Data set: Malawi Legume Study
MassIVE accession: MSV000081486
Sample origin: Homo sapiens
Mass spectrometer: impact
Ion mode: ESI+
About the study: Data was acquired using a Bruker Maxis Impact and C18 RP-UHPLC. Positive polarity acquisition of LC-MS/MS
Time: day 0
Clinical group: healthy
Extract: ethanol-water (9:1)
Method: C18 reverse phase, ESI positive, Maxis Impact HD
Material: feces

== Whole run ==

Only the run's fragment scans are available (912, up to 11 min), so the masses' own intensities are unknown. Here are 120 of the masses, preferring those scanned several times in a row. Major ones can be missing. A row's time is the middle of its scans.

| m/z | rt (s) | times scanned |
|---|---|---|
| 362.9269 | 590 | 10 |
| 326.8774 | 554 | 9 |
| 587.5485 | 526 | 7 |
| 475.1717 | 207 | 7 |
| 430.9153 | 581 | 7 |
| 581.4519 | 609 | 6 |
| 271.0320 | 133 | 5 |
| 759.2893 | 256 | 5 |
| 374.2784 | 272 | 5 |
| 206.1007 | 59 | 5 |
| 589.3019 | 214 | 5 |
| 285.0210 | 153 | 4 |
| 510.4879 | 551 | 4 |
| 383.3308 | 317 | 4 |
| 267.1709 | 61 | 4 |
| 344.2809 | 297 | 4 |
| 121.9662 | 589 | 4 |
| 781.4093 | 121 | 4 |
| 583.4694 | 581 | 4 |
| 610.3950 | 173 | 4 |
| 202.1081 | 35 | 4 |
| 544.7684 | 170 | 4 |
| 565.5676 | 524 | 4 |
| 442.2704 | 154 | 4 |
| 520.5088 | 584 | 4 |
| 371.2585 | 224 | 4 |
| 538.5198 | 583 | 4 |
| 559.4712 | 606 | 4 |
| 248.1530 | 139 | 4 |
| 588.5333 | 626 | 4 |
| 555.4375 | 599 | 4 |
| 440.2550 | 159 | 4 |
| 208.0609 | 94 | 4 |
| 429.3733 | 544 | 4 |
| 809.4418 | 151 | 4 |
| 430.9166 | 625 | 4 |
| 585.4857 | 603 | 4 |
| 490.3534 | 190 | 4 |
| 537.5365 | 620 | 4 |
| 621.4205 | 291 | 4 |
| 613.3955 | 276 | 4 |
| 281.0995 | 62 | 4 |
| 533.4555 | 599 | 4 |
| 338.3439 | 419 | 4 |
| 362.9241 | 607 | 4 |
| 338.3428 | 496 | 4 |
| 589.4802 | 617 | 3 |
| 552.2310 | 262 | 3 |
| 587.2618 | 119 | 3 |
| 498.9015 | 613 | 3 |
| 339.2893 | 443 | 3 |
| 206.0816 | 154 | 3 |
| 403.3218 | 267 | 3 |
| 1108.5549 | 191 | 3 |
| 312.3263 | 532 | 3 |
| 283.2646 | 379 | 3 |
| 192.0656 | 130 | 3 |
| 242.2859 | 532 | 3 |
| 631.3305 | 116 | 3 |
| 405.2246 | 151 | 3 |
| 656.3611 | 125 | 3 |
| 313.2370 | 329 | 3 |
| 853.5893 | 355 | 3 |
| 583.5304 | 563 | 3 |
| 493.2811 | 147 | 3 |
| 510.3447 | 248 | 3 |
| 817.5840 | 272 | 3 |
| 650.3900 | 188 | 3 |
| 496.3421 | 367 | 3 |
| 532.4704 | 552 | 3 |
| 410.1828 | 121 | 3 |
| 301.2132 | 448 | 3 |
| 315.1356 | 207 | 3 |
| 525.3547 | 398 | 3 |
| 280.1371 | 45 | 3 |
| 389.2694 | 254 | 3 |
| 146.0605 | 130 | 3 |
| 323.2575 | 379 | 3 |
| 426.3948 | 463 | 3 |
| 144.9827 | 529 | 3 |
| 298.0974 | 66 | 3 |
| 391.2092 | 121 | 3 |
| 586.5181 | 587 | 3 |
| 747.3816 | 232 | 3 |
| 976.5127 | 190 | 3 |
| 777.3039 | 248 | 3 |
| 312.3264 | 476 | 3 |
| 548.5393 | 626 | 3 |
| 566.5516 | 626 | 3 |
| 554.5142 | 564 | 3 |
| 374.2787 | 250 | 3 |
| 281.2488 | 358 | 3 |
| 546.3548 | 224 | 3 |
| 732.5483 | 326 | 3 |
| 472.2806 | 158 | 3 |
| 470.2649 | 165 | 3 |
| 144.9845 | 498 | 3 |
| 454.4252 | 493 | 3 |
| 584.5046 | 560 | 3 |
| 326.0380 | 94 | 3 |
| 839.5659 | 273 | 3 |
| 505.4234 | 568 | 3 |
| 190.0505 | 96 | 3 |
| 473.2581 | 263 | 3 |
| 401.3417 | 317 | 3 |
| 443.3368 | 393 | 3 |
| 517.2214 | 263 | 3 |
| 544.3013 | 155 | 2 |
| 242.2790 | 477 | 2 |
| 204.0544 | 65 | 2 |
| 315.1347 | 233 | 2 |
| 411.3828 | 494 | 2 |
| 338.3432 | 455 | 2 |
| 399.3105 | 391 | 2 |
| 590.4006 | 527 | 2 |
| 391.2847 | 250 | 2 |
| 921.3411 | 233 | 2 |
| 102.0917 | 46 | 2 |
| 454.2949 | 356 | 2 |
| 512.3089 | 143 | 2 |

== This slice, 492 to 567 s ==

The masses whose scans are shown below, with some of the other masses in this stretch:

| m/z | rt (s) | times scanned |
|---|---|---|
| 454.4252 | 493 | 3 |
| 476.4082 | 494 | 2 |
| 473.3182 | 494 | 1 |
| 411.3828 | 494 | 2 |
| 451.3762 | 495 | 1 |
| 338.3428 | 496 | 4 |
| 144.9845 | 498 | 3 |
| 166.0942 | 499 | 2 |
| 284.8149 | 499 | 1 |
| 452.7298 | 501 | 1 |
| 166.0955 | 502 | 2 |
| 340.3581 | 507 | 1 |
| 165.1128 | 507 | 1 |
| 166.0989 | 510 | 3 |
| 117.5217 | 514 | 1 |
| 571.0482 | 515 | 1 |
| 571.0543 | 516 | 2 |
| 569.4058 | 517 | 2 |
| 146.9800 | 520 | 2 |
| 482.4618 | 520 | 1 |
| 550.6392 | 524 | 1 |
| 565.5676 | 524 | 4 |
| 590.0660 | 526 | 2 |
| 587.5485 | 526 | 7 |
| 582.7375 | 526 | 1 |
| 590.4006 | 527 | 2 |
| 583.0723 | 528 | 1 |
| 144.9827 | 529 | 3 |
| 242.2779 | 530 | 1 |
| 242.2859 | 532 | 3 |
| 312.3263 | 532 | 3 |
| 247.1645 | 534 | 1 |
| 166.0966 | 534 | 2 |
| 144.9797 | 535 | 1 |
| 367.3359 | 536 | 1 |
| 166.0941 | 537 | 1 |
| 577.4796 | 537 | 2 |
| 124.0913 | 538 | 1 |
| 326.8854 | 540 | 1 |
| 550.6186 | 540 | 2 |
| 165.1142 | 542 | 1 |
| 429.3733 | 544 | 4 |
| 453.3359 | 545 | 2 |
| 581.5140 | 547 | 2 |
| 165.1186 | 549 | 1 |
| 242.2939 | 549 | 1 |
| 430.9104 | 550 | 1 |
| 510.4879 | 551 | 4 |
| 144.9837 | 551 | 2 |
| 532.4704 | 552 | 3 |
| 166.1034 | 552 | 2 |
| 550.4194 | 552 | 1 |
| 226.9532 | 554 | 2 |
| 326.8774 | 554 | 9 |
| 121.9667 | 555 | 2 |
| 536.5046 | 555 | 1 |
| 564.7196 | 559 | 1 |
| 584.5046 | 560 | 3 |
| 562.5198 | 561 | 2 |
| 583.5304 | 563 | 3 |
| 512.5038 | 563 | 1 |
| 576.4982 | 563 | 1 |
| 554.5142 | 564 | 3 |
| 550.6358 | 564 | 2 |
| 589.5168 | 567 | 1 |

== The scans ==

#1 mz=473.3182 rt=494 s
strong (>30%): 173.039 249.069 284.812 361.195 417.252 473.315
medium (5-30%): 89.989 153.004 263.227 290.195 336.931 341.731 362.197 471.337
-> Ion formula C29H46O3P+; adduct and structure open. This scan alone may not settle the call.

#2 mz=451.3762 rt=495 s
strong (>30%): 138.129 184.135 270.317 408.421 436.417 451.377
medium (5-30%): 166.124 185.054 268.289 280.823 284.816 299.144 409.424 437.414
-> Ion formula C26H52NaO4+; adduct and structure open. Another ion of the same compound would help confirm this. Some main peaks are unassigned, so the spectrum may be mixed.

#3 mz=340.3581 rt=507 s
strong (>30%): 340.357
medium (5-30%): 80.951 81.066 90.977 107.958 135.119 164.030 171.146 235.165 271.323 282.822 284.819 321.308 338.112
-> Best ion formula, uncertain: C22H46NO+. This scan alone may not settle the call.

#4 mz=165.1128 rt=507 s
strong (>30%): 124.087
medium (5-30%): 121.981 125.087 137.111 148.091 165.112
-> Best ion formula, uncertain: C8H13N4+. Estimated probability 0.88.
Peak formulas, by exact mass: 124.087 C6H10N3+ loss of C2H3N; 165.112 C8H13N4+ (precursor)

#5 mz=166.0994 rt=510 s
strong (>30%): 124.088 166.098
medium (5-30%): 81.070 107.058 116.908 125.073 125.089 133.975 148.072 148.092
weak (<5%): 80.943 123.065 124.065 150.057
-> Ranked ion formulas (unconfirmed): C6H17NO2P+ 0.10. Precursor loses C2H2O to 124.088. Small ions: 81.070 C6H9+.

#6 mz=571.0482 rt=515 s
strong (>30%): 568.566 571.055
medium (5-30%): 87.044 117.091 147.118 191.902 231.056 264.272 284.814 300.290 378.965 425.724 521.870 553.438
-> Small ions: 147.118 C11H15+, 87.044 C4H7O2+.

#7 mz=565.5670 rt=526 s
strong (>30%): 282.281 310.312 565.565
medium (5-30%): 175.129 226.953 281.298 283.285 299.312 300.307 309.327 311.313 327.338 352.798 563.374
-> Best ion formula, uncertain: C36H73N2O2+. Estimated probability 0.58.
Structure candidates for C36H72N2O2 [M+H]+, most likely first: N-[2-(hexadecanoylamino)ethyl]octadecanamide, CCCCCCCCCCCCCCCCCC(=O)NCCNC(=O)CCCCCCCCCCCCCCC 0.22; N-[4-(hexadecanoylamino)butyl]hexadecanamide, CCCCCCCCCCCCCCCC(=O)NCCCCNC(=O)CCCCCCCCCCCCCCC 0.17; other 0.61
Peak formulas, by exact mass: 282.281 C18H36NO+; 309.327 C20H41N2+; 310.312 C20H40NO+; 327.338 C20H43N2O+; 565.565 C36H73N2O2+ (precursor)

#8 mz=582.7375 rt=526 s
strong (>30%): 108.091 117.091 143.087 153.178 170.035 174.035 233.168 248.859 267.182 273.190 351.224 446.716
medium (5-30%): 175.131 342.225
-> Small ions: 143.087 C11H11+.

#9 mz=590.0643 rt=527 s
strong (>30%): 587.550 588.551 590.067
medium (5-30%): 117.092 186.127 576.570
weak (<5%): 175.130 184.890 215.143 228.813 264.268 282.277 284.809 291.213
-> Reads as inorganic or metal-containing ion. This scan alone may not settle the call. Estimated probability 0.78.

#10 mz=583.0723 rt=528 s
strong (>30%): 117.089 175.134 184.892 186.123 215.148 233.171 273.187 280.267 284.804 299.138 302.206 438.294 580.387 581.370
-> Reads as inorganic or metal-containing ion. This scan alone may not settle the call. Estimated probability 0.66.

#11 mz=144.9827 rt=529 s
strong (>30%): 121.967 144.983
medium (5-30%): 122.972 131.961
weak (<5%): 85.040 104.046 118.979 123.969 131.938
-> Reads as inorganic or metal-containing ion. Estimated probability 0.80.

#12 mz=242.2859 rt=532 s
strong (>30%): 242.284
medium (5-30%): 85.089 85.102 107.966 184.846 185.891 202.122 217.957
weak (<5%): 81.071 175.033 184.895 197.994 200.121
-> Best ion formula, uncertain: C16H36N+. This scan alone may not settle the call.

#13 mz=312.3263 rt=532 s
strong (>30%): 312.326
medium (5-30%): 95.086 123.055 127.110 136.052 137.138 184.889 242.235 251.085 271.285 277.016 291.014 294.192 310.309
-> Best ion formula, uncertain: C20H42NO+. This scan alone may not settle the call.

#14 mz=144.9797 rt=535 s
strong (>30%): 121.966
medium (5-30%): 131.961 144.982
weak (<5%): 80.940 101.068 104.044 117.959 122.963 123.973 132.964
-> Reads as inorganic or metal-containing ion. This scan alone may not settle the call. Estimated probability 0.60.

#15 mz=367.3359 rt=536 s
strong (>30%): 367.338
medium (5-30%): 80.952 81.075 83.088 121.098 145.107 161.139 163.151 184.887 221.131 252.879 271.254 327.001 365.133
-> Best ion formula, uncertain: C27H43+. This scan alone may not settle the call.

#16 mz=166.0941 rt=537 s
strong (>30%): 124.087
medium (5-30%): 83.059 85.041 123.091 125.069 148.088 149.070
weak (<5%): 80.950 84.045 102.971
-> Ranked ion formulas (unconfirmed): C6H13N3NaO+ 0.23.

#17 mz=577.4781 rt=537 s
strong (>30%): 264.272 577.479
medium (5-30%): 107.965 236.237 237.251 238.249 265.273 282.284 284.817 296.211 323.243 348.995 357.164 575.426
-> Best ion formula, uncertain: C36H65O5+. This scan alone may not settle the call.

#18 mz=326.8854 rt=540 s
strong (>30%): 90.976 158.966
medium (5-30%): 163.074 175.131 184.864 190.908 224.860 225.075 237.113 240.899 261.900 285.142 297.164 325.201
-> Reads as inorganic or metal-containing ion. This scan alone may not settle the call. Estimated probability 0.56.

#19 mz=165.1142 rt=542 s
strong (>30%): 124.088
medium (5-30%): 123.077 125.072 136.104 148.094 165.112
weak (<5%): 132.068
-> Best ion formula, uncertain: C8H13N4+. This scan alone may not settle the call. Estimated probability 0.62.
Peak formulas, by exact mass: 124.088 C6H10N3+ loss of C2H3N; 165.112 C8H13N4+ (precursor)

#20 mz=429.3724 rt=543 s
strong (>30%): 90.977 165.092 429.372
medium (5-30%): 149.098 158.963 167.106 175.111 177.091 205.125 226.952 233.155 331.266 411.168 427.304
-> Best ion formula, uncertain: C29H49O2+.

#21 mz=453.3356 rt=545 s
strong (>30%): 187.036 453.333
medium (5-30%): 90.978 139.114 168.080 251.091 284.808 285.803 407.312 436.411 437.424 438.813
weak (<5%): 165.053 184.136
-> Best ion formula, uncertain: C30H45O3+. Some main peaks are unassigned, so the spectrum may be mixed.

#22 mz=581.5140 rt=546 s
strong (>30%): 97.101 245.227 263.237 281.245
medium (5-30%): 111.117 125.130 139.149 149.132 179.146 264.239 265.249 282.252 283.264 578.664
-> Ion formula C36H69O5+; adduct and structure open. This scan alone may not settle the call. Estimated probability 0.93.
Peak formulas, by exact mass: 97.101 C7H13+; 111.117 C8H15+; 139.149 C10H19+; 149.132 C11H17+; 245.227 C18H29+; 263.237 C18H31O+; 283.264 C18H35O2+

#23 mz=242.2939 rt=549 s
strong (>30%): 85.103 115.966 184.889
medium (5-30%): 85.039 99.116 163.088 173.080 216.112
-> No confident match or formula.

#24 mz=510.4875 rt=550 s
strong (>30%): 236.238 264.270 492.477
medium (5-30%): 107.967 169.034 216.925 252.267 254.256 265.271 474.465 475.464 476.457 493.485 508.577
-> A weak lead: Cer 32:1;O2, C32H63NO3, [M+H]+. Estimated probability 0.53.
Peak formulas, by exact mass: 236.238 C16H30N+; 252.267 C17H34N+; 264.270 C18H34N+; 474.465 C32H60NO+ loss of 2 H2O; 492.477 C32H62NO2+ loss of H2O

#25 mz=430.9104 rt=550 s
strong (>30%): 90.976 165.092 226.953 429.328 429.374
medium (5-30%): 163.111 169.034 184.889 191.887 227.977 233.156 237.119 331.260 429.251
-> Reads as salt cluster ion. This scan alone may not settle the call. Estimated probability 0.64.

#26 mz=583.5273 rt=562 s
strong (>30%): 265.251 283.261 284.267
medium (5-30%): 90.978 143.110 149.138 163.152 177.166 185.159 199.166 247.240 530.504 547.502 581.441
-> Ion C36H71O5+, likely [M+H]+ of C36H70O5; structure open.

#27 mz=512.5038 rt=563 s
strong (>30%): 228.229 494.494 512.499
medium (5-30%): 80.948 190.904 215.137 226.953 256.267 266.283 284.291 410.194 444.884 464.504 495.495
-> Precursor loses H2O to 494.494.

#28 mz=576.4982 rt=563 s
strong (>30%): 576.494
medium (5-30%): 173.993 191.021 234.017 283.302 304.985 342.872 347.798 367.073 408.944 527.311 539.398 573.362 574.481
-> Ion formula C34H67NNaO4+; adduct and structure open. Another ion of the same compound would help confirm this.

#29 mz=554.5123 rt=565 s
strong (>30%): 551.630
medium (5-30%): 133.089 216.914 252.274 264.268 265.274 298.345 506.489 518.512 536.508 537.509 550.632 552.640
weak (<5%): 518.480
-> Best ion formula, uncertain: C34H68NO4+. Some main peaks are unassigned, so the spectrum may be mixed.

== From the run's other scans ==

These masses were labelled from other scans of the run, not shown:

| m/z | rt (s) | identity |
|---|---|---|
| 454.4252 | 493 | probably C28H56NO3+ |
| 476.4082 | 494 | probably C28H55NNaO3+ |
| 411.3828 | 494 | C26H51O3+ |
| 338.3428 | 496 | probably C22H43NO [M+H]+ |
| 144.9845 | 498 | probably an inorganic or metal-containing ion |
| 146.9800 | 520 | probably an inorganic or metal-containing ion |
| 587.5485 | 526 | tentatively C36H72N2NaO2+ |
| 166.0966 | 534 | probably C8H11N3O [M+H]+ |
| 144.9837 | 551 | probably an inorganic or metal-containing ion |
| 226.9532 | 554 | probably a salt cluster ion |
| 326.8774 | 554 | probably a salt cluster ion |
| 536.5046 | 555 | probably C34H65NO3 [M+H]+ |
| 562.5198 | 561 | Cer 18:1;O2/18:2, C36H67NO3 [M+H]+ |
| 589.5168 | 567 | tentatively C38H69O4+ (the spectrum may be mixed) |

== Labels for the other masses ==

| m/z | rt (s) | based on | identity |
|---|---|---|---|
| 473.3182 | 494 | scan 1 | probably C29H46O3P+ |
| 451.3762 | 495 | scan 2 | probably C26H52NaO4+ (the spectrum may be mixed) |
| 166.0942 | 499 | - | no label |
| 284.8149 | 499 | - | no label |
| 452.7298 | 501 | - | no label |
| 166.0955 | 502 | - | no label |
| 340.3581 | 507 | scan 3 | tentatively C22H46NO+ |
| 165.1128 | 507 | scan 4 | tentatively C8H13N4+ |
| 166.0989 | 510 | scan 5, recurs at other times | no label (perhaps background, or a peak's tail) |
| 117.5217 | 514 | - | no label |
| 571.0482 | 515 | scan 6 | no label |
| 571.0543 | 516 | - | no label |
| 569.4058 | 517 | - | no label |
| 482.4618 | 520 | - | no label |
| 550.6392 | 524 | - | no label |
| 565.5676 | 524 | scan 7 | tentatively C36H73N2O2+ |
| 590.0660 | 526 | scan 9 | probably an inorganic or metal-containing ion |
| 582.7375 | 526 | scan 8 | no label |
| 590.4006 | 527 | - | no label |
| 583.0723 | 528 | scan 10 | probably an inorganic or metal-containing ion |
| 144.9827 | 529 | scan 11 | probably an inorganic or metal-containing ion |
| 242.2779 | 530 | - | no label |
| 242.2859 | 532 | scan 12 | tentatively C16H36N+ |
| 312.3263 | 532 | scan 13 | tentatively C20H42NO+ |
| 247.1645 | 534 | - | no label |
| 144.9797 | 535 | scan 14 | probably an inorganic or metal-containing ion |
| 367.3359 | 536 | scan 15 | tentatively C27H43+ |
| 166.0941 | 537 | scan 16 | no label |
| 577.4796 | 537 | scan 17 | tentatively C36H65O5+ |
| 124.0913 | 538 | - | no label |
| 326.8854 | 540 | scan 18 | probably an inorganic or metal-containing ion |
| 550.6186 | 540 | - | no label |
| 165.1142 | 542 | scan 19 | tentatively C8H13N4+ |
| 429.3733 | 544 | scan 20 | tentatively C29H49O2+ |
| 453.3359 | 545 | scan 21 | tentatively C30H45O3+ (the spectrum may be mixed) |
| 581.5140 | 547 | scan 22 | probably C36H69O5+ |
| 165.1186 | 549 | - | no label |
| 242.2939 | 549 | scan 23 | no label |
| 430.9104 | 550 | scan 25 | probably a salt cluster ion |
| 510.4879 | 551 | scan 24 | tentatively Cer 32:1;O2, C32H63NO3 [M+H]+ |
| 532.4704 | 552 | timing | probably [M+Na]+ of the molecule that gives 510.4879 (tentatively Cer 32:1;O2) |
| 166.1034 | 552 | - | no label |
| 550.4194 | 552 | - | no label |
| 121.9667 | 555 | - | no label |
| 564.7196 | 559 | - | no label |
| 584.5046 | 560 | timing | probably [M+Na]+ of the molecule that gives 562.5198 (Cer 18:1;O2/18:2) |
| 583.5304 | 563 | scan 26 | probably C36H70O5 [M+H]+ |
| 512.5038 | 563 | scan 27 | no label |
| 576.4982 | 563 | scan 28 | probably C34H67NNaO4+ |
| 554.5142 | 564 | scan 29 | tentatively C34H68NO4+ (the spectrum may be mixed) |
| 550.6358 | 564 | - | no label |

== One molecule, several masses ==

- At 551 s, 2 masses probably come from one molecule, tentatively Cer 32:1;O2 (C32H63NO3): 510.4879 [M+H]+ and 532.4704 [M+Na]+.
- At 561 s, 2 masses probably come from one molecule, Cer 18:1;O2/18:2 (C36H67NO3): 562.5198 [M+H]+ and 584.5046 [M+Na]+.